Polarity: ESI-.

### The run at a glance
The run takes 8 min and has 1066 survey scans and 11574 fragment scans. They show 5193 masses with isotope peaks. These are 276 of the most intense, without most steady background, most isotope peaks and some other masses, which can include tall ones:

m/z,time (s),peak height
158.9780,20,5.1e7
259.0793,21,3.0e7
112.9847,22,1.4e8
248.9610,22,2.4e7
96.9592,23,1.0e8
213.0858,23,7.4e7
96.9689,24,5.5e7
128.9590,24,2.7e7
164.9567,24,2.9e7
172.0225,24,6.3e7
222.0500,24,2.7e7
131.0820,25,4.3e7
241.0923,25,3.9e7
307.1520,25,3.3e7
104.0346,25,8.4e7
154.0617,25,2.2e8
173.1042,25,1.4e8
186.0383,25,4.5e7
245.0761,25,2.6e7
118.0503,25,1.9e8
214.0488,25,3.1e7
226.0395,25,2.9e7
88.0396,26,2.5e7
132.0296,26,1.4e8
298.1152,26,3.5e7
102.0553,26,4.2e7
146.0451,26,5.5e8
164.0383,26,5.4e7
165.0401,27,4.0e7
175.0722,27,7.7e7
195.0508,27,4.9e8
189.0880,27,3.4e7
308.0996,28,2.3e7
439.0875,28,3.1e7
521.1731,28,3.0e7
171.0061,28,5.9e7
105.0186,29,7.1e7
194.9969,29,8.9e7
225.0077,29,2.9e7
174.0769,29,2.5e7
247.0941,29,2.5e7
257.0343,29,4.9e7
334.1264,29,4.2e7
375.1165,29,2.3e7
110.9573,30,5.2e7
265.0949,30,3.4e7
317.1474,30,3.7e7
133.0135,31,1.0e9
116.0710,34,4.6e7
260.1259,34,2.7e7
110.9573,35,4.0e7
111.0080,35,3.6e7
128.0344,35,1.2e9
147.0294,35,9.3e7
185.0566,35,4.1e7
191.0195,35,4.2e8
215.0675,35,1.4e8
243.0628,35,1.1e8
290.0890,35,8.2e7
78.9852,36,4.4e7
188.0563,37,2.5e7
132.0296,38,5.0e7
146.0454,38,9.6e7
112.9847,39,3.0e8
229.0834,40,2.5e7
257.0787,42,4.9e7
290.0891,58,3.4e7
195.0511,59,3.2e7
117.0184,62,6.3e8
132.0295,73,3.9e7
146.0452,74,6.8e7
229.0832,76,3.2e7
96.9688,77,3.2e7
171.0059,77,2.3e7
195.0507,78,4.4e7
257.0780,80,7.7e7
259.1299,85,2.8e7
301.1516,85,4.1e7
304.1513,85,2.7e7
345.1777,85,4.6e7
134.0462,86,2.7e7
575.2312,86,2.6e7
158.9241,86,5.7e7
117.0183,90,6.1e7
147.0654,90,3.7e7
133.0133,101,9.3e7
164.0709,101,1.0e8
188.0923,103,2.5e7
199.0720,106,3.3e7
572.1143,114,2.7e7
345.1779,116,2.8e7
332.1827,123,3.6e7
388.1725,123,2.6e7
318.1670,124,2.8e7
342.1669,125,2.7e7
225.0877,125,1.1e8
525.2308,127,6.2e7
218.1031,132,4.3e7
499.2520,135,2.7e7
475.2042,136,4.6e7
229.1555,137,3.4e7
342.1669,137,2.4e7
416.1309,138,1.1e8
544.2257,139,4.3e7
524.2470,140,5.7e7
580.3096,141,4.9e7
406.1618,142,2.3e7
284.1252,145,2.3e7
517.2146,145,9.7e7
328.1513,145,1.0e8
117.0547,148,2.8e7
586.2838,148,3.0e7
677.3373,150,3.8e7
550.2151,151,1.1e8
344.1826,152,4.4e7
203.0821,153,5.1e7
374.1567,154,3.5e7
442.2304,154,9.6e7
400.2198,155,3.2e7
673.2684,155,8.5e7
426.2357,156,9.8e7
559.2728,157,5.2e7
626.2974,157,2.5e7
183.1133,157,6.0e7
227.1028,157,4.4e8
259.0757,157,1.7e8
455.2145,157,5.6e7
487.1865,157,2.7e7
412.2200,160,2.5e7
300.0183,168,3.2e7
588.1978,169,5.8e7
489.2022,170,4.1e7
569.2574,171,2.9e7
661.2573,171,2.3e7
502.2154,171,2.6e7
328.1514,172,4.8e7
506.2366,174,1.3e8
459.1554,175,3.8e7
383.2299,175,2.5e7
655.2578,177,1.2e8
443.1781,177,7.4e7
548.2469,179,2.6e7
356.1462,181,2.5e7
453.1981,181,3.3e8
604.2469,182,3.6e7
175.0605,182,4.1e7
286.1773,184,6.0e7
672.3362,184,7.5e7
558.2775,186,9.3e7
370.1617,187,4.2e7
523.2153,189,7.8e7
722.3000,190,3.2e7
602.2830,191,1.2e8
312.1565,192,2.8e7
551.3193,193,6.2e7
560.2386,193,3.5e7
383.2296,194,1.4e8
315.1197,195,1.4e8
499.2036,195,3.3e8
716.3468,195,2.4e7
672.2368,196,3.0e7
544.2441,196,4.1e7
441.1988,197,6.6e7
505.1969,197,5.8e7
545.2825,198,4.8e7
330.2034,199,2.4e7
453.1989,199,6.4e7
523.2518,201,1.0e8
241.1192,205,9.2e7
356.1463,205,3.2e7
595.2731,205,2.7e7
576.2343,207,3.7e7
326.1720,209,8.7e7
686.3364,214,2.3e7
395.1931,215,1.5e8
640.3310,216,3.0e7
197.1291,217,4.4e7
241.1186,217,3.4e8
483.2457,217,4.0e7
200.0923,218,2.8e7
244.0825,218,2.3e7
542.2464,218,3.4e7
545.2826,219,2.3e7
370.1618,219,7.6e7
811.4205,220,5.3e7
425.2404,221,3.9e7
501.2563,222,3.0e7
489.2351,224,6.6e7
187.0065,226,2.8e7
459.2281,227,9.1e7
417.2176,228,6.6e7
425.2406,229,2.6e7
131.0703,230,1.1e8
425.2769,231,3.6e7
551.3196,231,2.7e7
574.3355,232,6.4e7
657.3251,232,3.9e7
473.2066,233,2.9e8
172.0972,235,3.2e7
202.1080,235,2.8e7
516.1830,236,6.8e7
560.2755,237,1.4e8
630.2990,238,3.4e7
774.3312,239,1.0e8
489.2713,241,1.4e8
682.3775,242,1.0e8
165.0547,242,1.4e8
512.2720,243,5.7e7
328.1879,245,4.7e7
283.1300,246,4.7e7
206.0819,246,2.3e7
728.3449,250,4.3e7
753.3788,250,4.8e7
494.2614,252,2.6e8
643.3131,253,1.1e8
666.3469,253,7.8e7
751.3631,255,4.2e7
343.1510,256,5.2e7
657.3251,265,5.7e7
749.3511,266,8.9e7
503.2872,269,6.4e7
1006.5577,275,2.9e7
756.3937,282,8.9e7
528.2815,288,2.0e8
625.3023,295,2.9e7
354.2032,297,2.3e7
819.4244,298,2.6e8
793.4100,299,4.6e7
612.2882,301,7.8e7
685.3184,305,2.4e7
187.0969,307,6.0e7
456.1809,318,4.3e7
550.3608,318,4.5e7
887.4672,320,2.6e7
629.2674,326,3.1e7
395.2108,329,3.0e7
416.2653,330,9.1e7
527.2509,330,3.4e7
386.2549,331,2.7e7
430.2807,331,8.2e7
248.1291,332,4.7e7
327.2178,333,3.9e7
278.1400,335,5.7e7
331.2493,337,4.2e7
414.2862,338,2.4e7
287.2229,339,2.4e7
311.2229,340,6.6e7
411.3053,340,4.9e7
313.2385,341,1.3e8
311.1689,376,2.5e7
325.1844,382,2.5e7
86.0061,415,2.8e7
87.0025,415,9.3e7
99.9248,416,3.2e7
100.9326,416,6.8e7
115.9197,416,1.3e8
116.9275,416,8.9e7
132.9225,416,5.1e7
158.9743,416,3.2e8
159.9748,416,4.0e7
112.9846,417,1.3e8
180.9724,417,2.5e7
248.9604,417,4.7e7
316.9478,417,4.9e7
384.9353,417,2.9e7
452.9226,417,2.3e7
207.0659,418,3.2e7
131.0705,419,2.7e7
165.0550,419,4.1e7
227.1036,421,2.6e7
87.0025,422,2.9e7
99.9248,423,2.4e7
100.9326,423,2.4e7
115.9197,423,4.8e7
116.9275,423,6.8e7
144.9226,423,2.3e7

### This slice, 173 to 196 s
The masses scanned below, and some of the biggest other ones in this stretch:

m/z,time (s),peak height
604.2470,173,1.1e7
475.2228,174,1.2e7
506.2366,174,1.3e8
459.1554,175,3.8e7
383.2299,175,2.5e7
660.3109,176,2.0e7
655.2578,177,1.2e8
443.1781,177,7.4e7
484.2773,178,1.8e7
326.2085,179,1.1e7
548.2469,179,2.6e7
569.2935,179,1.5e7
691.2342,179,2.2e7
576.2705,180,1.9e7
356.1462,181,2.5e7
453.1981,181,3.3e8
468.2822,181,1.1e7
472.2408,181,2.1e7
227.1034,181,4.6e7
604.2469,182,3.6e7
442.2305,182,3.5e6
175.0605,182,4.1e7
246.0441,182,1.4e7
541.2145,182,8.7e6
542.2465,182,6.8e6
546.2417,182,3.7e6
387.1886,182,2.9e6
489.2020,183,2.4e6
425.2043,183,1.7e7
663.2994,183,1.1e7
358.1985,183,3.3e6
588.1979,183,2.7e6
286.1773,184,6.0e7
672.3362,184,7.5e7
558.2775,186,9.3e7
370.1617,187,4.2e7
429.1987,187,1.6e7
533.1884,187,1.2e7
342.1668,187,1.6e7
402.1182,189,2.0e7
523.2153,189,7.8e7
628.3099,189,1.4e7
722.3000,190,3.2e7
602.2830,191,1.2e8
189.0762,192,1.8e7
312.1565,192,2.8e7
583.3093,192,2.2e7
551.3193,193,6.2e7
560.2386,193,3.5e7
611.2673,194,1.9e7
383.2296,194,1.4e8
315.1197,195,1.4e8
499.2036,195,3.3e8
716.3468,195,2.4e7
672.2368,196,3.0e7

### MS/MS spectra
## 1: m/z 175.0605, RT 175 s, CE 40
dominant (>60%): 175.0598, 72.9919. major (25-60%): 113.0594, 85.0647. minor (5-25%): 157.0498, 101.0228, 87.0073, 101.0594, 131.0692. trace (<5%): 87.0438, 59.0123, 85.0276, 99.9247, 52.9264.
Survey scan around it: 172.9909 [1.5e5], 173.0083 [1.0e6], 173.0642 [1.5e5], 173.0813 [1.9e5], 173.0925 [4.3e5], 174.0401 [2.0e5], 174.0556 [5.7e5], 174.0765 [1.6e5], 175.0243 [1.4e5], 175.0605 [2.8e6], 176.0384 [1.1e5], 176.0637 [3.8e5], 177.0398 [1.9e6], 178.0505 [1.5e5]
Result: Level 3: related to the [M-H]- ion of Malic acid, O=C(O)CC(O)C(=O)O, with +C3H6 (+42.0470 Da). (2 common, 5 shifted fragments) That gives C7H12O5 ([M-H]-). The scaffold is a hypothesis.
Fragment ions: 59.0123 C2H3O2- (loss of C5H8O3); 72.9919 C2HO3- (loss of C5H10O2); 85.0647 C5H9O- (loss of C2H2O4); 87.0073 C3H3O3- (loss of C4H8O2); 101.0594 C5H9O2- (loss of C2H2O3); 113.0594 C6H9O2- (loss of CH2O3); 131.0692 C6H11O3- (loss of CO2); 157.0498 C7H9O4- (loss of H2O); 175.0598 C7H11O5- (precursor)

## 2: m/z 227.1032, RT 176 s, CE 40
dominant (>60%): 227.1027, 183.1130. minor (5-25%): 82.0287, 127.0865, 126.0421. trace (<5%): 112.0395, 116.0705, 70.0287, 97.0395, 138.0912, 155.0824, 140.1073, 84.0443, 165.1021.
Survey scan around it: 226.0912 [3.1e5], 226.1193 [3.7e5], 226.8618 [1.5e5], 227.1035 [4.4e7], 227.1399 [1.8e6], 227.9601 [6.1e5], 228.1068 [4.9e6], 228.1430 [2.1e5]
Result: The ion is C10H15N2O4-. May be an in-source fragment. (p = 1.00).
Fragment ions: 82.0287 C4H4NO- (loss of C6H11NO3); 112.0395 C5H6NO2- (loss of C5H9NO2); 116.0705 C5H10NO2- (loss of C5H5NO2); 127.0865 C6H11N2O- (loss of C4H4O3); 183.1130 C9H15N2O2- (loss of CO2); 227.1027 C10H15N2O4- (precursor)

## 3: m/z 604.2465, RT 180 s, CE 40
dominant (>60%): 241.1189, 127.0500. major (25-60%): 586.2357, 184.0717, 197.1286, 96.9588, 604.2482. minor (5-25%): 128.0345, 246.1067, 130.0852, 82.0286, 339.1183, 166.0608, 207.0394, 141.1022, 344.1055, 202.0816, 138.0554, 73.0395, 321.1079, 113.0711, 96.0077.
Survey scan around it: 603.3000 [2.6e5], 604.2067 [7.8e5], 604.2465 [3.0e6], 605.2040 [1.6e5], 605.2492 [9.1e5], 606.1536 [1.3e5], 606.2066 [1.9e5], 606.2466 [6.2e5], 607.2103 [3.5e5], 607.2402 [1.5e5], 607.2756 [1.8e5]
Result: C24H38N5O13-; most likely C24H39N5O13 as [M-H]-. No structure assigned. A better scan would help confirm this. (p = 0.92).
Fragment ions: 73.0395 C2H5N2O-; 82.0286 C4H4NO-; 96.0077 C4H2NO2-; 113.0711 C5H9N2O-; 127.0500 C5H7N2O2-; 128.0345 C5H6NO3-; 138.0554 C7H8NO2-; 141.1022 C7H13N2O-; 166.0608 C7H8N3O2-; 184.0717 C7H10N3O3-; 197.1286 C10H17N2O2-; 202.0816 C7H12N3O4-; 207.0394 C9H7N2O4-; 241.1189 C11H17N2O4-; 246.1067 C9H16N3O5-; 339.1183 C15H19N2O7-; 586.2357 C24H36N5O12- (loss of H2O); 604.2482 C24H38N5O13- (precursor)

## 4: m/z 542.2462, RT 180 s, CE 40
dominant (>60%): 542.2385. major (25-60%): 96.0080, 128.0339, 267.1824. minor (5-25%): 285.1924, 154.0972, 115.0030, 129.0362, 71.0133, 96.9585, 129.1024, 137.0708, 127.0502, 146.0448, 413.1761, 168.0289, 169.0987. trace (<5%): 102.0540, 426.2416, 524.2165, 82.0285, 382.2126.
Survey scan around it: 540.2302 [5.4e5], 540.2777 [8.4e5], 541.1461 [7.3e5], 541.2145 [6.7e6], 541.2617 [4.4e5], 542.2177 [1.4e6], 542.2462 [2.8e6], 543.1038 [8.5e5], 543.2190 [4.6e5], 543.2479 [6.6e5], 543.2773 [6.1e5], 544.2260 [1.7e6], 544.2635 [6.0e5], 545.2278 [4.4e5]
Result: Small ions: 128.0339 C5H6NO3-, 115.0030 C4H3O4-, 102.0540 C4H8NO2-, 96.0080 C4H2NO2-, 71.0133 C3H3O2-.

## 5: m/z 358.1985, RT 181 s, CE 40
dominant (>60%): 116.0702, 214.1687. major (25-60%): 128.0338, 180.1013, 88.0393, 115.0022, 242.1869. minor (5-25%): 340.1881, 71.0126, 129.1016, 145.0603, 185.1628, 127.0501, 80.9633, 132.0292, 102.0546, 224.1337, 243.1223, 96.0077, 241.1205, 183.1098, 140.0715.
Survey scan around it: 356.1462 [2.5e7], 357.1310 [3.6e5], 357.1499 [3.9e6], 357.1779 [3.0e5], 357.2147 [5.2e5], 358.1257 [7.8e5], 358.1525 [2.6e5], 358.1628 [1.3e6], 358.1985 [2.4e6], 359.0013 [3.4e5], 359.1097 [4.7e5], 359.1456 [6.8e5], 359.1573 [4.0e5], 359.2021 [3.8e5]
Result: Small ions: 140.0715 C7H10NO2-, 116.0702 C5H10NO2-, 115.0022 C4H3O4-, 102.0546 C4H8NO2-, 88.0393 C3H6NO2-, 71.0126 C3H3O2-. The spectrum may be mixed.

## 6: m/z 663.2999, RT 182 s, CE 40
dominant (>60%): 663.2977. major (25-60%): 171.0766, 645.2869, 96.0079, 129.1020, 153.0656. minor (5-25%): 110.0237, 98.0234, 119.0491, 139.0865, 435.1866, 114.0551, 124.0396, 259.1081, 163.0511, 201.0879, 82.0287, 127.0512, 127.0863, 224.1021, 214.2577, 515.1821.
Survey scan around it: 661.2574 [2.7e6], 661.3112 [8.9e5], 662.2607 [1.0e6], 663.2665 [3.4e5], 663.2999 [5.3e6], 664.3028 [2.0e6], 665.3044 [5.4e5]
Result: Mass differences fit H2O to 645.2869. Small ions: 114.0551 C5H8NO2-, 110.0237 C5H4NO2-. Tentative formulas, best first: C29H47N2O15-, score 0.08.

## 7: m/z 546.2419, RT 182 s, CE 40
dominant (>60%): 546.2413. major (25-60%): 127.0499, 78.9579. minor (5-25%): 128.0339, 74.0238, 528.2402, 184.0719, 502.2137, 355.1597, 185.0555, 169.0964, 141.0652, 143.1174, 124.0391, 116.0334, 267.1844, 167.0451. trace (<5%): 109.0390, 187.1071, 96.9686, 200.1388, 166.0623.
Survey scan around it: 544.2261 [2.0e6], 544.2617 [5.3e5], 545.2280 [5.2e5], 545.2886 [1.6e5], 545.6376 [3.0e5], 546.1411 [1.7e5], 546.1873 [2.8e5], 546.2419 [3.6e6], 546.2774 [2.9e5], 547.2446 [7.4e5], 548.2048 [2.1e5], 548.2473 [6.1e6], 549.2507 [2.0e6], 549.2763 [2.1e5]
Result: Small ions: 128.0339 C5H6NO3-, 116.0334 C4H6NO3-, 74.0238 C2H4NO2-. Often a marker: 74.0238 (glycinate); isomers are possible.

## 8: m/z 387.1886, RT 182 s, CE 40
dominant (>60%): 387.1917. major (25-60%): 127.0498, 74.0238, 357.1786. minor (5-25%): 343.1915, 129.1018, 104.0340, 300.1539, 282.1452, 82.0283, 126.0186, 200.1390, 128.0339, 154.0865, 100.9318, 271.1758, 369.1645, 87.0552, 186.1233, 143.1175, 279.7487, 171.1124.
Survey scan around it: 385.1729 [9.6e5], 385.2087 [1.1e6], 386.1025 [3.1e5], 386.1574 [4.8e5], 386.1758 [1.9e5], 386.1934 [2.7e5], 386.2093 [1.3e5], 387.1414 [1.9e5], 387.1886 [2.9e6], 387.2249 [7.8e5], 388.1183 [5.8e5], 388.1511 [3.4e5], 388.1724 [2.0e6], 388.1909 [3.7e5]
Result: Small ions: 128.0339 C5H6NO3-, 126.0186 C5H4NO3-, 104.0340 C3H6NO3-, 87.0552 C3H7N2O-, 74.0238 C2H4NO2-. Often a marker: 74.0238 (glycinate); isomers are possible.

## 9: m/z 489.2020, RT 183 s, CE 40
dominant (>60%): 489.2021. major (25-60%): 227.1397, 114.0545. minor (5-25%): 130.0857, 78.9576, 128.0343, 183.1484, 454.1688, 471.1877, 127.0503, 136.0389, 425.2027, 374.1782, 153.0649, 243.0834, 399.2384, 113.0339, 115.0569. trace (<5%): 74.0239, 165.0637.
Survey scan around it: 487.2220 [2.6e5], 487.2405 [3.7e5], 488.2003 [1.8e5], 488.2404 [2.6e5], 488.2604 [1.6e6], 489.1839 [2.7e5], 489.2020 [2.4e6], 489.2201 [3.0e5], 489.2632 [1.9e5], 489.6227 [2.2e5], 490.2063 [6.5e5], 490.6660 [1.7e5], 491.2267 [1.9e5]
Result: C20H33N4O8S-; most likely C20H34N4O8S as [M-H]-. No structure assigned. (p = 0.92). Likely class: Polypeptides. A better scan would help confirm this.
Fragment ions: 74.0239 C2H4NO2-; 113.0339 C4H5N2O2-; 114.0545 C5H8NO2-; 127.0503 C5H7N2O2-; 128.0343 C5H6NO3-; 130.0857 C6H12NO2-; 136.0389 C7H6NO2-; 153.0649 C7H9N2O2-; 183.1484 C10H19N2O-; 227.1397 C11H19N2O3-; 374.1782 C17H28NO8- (loss of C3H5N3S); 471.1877 C20H31N4O7S- (loss of H2O); 489.2021 C20H33N4O8S- (precursor)

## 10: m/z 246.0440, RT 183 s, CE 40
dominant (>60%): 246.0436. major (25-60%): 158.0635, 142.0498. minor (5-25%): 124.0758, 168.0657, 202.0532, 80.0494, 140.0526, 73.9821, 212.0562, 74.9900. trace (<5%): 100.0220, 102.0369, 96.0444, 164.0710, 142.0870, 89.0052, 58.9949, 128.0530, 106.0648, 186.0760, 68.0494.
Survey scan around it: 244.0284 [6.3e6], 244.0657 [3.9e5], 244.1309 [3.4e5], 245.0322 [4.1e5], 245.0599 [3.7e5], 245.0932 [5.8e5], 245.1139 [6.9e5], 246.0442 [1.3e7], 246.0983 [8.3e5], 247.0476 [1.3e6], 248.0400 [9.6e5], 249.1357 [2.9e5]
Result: C9H12NO5S-; most likely C9H13NO5S as [M-H]-. No structure assigned. (p = 0.94).
Fragment ions: 58.9949 C2H3S- (loss of C7H9NO5); 68.0494 C4H6N- (loss of C5H6O5S); 74.9900 C2H3OS- (loss of C7H9NO4); 80.0494 C5H6N- (loss of C4H6O5S); 89.0052 C3H5OS- (loss of C6H7NO4); 96.0444 C5H6NO- (loss of C4H6O4S); 100.0220 C4H6NS- (loss of C5H6O5); 102.0369 C4H8NS- (loss of C5H4O5); 106.0648 C7H8N- (loss of C2H4O5S); 124.0758 C7H10NO- (loss of C2H2O4S); 128.0530 C6H10NS- (loss of C3H2O5); 140.0526 C7H10NS- (loss of C2H2O5); 142.0498 C6H8NO3- (loss of C3H4O2S); 142.0870 C7H12NO2- (loss of C2O3S); 158.0635 C7H12NOS- (loss of C2O4); 164.0710 C9H10NO2- (loss of H2O3S); 168.0657 C8H10NO3- (loss of CH2O2S); 186.0760 C8H12NO4- (loss of COS); 202.0532 C8H12NO3S- (loss of CO2); 212.0562 C9H10NO5- (loss of H2S); 246.0436 C9H12NO5S- (precursor)

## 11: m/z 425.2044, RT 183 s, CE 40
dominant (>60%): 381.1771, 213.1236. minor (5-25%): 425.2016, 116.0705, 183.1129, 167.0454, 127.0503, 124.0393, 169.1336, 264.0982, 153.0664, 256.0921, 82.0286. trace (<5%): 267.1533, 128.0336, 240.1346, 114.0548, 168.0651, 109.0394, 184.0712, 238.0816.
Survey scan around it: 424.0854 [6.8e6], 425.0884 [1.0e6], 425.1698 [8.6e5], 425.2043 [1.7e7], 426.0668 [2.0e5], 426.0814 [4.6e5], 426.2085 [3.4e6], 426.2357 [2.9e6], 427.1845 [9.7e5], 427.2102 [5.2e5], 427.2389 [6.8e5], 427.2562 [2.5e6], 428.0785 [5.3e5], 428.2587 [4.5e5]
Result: C19H29N4O7-; most likely C19H30N4O7 as [M-H]-. No structure assigned. (p = 0.96).
Fragment ions: 82.0286 C4H4NO-; 116.0705 C5H10NO2-; 124.0393 C6H6NO2-; 127.0503 C5H7N2O2-; 153.0664 C7H9N2O2-; 167.0454 C7H7N2O3-; 169.1336 C9H17N2O-; 183.1129 C9H15N2O2-; 213.1236 C10H17N2O3-; 256.0921 C10H14N3O5- (loss of C9H15NO2); 267.1533 C10H23N2O6- (loss of C9H6N2O); 381.1771 C17H25N4O6- (loss of C2H4O); 425.2016 C19H29N4O7- (precursor)
Ranked candidates for C19H30N4O7 [M-H]-: CC(C)C(NC(=O)C1CCCN1C(=O)C(NC(=O)C1CCC(=O)N1)C(C)O)C(=O)O (in silico), p=20%; other, p=80%

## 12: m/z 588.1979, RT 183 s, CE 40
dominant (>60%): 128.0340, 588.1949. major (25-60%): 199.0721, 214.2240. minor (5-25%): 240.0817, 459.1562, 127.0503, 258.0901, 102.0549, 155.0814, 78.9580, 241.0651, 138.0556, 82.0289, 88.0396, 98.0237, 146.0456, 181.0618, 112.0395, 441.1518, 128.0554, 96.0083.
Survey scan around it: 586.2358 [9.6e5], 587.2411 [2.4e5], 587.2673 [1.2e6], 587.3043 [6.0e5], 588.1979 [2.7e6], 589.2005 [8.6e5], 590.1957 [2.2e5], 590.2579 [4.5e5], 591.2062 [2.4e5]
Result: Small ions: 138.0556 C7H8NO2-, 128.0340 C5H6NO3-, 112.0395 C5H6NO2-, 102.0549 C4H8NO2-, 98.0237 C4H4NO2-, 96.0083 C4H2NO2-, 88.0396 C3H6NO2-, 82.0289 C4H4NO-.

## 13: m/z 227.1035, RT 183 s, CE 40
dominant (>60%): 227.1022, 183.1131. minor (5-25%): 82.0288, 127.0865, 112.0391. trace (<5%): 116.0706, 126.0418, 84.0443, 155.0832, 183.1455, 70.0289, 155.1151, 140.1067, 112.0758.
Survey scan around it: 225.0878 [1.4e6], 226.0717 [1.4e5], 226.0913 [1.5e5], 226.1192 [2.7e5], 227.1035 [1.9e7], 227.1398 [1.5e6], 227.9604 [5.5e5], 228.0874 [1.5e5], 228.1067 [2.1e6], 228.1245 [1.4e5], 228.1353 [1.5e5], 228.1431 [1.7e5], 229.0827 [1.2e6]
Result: Likely Pyroglutamylvaline, CC(C)C(NC(=O)C1CCC(=O)N1)C(=O)O or a close isomer (C10H16N2O4, [M-H]-). (p = 0.84). Likely class: Carboxylic acids and derivatives.
Fragment ions: 82.0288 C4H4NO- (loss of C6H11NO3); 112.0391 C5H6NO2- (loss of C5H9NO2); 116.0706 C5H10NO2- (loss of C5H5NO2); 127.0865 C6H11N2O- (loss of C4H4O3); 183.1131 C9H15N2O2- (loss of CO2); 227.1022 C10H15N2O4- (precursor)

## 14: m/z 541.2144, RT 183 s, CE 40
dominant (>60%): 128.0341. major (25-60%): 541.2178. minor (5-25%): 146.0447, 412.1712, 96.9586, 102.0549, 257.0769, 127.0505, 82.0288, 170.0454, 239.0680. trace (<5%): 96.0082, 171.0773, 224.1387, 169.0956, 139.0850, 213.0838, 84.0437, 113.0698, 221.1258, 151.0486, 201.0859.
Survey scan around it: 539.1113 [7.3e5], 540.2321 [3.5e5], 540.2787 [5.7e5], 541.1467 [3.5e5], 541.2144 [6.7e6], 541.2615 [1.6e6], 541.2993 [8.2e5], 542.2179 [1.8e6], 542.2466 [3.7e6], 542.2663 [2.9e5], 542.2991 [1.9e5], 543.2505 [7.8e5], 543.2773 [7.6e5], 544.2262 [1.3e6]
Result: Mass differences fit C5H7NO3 to 412.1712. Small ions: 128.0341 C5H6NO3-, 102.0549 C4H8NO2-, 82.0288 C4H4NO-. Tentative formulas, best first: C23H33N4O11-, score 0.27.

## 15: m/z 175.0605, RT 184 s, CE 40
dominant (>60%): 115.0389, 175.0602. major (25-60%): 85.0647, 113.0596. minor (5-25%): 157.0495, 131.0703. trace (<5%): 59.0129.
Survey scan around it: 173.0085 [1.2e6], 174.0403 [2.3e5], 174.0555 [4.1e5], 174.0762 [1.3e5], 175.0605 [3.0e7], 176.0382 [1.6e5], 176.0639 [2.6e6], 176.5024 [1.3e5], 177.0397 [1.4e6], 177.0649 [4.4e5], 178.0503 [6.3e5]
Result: 2-Isopropylmalic acid, C7H12O5, [M-H]-, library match (level 2). SMILES CC(C)C(O)(CC(=O)O)C(=O)O.
Fragment ions: 59.0129 C2H3O2- acetate or sugar cross-ring ion; 85.0647 C5H9O- (loss of C2H2O4); 113.0596 C6H9O2- (loss of CH2O3); 115.0389 C5H7O3- (*C(O)(C(=O)O)C(C)C); 131.0703 C6H11O3- (loss of CO2); 157.0495 C7H9O4- (loss of H2O); 175.0602 C7H11O5- (precursor)

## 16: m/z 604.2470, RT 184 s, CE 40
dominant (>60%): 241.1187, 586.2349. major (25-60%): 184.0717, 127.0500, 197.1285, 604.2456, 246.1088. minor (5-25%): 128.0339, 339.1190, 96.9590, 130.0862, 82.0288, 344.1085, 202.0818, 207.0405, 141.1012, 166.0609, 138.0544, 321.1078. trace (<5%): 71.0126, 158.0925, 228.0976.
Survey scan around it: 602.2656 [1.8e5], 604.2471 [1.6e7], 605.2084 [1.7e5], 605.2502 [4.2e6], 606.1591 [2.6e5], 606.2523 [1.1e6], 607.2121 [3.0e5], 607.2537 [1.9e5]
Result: The ion is C24H38N5O13-. (p = 1.00).
Fragment ions: 71.0126 C3H3O2-; 82.0288 C4H4NO-; 127.0500 C5H7N2O2-; 128.0339 C5H6NO3-; 130.0862 C6H12NO2-; 138.0544 C7H8NO2-; 141.1012 C7H13N2O-; 158.0925 C6H12N3O2-; 166.0609 C7H8N3O2-; 184.0717 C7H10N3O3-; 197.1285 C10H17N2O2-; 202.0818 C7H12N3O4-; 207.0405 C9H7N2O4-; 241.1187 C11H17N2O4-; 339.1190 C15H19N2O7-; 344.1085 C13H18N3O8-; 586.2349 C24H36N5O12- (loss of H2O); 604.2456 C24H38N5O13- (precursor)

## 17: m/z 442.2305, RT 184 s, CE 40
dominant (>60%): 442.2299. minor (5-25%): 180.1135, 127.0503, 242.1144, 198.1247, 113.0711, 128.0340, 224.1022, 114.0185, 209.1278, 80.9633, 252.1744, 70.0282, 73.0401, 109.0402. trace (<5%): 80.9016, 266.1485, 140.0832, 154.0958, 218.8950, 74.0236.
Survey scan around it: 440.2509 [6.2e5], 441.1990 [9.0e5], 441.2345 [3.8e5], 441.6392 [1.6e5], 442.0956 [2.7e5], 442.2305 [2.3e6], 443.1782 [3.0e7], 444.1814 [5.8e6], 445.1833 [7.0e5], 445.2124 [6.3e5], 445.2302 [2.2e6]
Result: Small ions: 128.0340 C5H6NO3-, 114.0185 C4H4NO3-, 113.0711 C5H9N2O-, 74.0236 C2H4NO2-, 73.0401 C2H5N2O-, 70.0282 C3H4NO-. Often a marker: 74.0236 (glycinate); isomers are possible. Tentative formulas, best first: C19H32N5O7-, score 0.10.

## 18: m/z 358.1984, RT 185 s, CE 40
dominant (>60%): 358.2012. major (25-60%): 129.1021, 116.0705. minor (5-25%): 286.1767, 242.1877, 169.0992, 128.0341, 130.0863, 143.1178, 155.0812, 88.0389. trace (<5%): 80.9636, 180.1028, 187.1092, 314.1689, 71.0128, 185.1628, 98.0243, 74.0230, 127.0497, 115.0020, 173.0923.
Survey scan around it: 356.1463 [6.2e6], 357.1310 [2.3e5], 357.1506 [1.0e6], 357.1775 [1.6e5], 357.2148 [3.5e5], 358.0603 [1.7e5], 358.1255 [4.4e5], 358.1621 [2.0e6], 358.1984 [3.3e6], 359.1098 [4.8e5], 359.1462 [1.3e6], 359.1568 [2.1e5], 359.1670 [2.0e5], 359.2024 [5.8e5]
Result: Small ions: 128.0341 C5H6NO3-, 116.0705 C5H10NO2-, 115.0020 C4H3O4-, 98.0243 C4H4NO2-, 88.0389 C3H6NO2-, 74.0230 C2H4NO2-, 71.0128 C3H3O2-. Tentative formulas, best first: C16H28N3O6-, score 0.44.

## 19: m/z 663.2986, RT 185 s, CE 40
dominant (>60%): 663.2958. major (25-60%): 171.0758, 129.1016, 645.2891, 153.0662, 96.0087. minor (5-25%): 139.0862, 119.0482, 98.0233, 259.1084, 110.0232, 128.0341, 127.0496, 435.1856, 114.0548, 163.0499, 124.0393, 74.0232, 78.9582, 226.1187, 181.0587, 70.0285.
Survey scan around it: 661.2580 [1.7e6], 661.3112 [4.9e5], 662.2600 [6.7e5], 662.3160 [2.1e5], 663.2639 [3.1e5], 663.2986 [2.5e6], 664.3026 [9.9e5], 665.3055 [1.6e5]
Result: Small ions: 128.0341 C5H6NO3-, 114.0548 C5H8NO2-, 96.0087 C4H2NO2-, 74.0232 C2H4NO2-, 70.0285 C3H4NO-. Often a marker: 74.0232 (glycinate); isomers are possible. Tentative formulas, best first: C37H45FN2O6P-, score 0.48; C38H45ClFN2O5-, score 0.48.

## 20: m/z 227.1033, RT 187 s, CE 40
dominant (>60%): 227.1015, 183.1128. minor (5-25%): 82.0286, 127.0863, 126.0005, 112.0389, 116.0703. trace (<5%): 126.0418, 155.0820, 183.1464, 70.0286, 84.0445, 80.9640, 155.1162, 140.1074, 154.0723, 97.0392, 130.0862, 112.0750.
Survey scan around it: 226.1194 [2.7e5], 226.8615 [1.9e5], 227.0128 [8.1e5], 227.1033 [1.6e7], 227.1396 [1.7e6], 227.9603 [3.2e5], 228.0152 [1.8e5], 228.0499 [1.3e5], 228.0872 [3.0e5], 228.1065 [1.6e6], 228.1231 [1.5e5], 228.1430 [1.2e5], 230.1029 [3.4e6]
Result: Likely Pyroglutamylvaline, CC(C)C(NC(=O)C1CCC(=O)N1)C(=O)O or a close isomer (C10H16N2O4, [M-H]-). (p = 0.71). Likely class: Carboxylic acids and derivatives. A better scan would help confirm this.
Fragment ions: 82.0286 C4H4NO- (loss of C6H11NO3); 112.0389 C5H6NO2- (loss of C5H9NO2); 116.0703 C5H10NO2- (loss of C5H5NO2); 127.0863 C6H11N2O- (loss of C4H4O3); 183.1128 C9H15N2O2- (loss of CO2); 227.1015 C10H15N2O4- (precursor)

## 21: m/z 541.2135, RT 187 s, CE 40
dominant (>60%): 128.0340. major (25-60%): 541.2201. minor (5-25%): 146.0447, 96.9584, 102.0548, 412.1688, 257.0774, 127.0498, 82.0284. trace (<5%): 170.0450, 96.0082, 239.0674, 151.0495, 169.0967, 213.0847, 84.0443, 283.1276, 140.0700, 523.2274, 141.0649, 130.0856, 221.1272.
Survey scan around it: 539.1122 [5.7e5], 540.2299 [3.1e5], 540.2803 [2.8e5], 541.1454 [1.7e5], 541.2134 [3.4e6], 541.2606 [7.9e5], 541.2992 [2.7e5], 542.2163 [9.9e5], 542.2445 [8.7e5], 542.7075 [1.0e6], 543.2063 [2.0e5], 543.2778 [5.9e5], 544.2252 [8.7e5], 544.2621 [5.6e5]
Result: Small ions: 128.0340 C5H6NO3-, 102.0548 C4H8NO2-.

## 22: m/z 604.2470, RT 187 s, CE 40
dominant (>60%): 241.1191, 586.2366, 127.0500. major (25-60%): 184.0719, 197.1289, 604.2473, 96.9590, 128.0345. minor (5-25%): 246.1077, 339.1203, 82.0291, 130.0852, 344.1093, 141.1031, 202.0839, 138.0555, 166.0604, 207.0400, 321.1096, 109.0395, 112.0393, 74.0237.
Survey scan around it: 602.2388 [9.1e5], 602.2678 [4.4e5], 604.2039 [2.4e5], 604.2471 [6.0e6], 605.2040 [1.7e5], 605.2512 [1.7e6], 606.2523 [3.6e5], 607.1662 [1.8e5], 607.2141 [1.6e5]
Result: C24H38N5O13-; most likely C24H39N5O13 as [M-H]-. No structure assigned. A better scan would help confirm this. (p = 0.92).
Fragment ions: 74.0237 C2H4NO2-; 82.0291 C4H4NO-; 109.0395 C5H5N2O-; 112.0393 C5H6NO2-; 127.0500 C5H7N2O2-; 128.0345 C5H6NO3-; 130.0852 C6H12NO2-; 138.0555 C7H8NO2-; 141.1031 C7H13N2O-; 166.0604 C7H8N3O2-; 184.0719 C7H10N3O3-; 197.1289 C10H17N2O2-; 207.0400 C9H7N2O4-; 241.1191 C11H17N2O4-; 246.1077 C9H16N3O5-; 344.1093 C13H18N3O8-; 604.2473 C24H38N5O13- (precursor)

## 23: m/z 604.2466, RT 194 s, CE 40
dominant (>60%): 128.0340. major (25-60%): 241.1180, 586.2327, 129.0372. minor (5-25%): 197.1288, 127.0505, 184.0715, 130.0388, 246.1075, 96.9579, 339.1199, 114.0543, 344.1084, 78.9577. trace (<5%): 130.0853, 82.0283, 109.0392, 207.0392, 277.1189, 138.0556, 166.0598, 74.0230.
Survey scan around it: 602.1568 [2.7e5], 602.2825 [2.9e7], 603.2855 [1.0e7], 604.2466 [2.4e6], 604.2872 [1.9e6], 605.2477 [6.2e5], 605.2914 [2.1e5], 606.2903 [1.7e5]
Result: The ion is C24H38N5O13-. A better scan would help confirm this. (p = 0.98).
Fragment ions: 82.0283 C4H4NO-; 114.0543 C5H8NO2-; 127.0505 C5H7N2O2-; 128.0340 C5H6NO3-; 130.0853 C6H12NO2-; 184.0715 C7H10N3O3-; 197.1288 C10H17N2O2-; 241.1180 C11H17N2O4-; 246.1075 C9H16N3O5-; 344.1084 C13H18N3O8-; 586.2327 C24H36N5O12- (loss of H2O)

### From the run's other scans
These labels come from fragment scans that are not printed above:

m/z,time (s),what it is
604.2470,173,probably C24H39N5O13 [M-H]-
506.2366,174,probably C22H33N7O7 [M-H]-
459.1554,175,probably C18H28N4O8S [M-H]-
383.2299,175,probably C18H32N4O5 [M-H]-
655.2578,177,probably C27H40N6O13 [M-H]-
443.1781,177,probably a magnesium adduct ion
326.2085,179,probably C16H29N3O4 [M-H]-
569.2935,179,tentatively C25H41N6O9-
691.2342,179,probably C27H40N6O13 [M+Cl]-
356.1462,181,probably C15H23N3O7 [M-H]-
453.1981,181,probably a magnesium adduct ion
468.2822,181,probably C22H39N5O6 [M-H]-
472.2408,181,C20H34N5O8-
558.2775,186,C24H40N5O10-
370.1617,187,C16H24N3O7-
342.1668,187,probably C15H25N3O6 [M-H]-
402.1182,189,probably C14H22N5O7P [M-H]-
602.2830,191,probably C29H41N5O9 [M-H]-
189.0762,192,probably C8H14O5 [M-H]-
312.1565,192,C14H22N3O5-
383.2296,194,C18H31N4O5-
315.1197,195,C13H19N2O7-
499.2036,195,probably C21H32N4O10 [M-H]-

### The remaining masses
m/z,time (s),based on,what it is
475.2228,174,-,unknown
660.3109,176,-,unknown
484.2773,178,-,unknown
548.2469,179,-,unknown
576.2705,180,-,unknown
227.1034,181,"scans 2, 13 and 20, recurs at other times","likely Pyroglutamylvaline or an isomer, C10H16N2O4 [M-H]- (perhaps background, or a peak's tail)"
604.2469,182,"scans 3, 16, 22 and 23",probably C24H39N5O13 [M-H]-
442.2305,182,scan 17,unknown
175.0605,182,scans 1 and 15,"putatively 2-Isopropylmalic acid, C7H12O5 [M-H]-"
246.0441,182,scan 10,probably C9H13NO5S [M-H]-
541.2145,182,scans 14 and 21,unknown
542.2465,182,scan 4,unknown
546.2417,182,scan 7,unknown
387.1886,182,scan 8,unknown
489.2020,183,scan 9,probably C20H34N4O8S [M-H]-
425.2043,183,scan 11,probably C19H30N4O7 [M-H]-
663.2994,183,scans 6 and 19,unknown
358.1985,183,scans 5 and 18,unknown
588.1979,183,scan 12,unknown
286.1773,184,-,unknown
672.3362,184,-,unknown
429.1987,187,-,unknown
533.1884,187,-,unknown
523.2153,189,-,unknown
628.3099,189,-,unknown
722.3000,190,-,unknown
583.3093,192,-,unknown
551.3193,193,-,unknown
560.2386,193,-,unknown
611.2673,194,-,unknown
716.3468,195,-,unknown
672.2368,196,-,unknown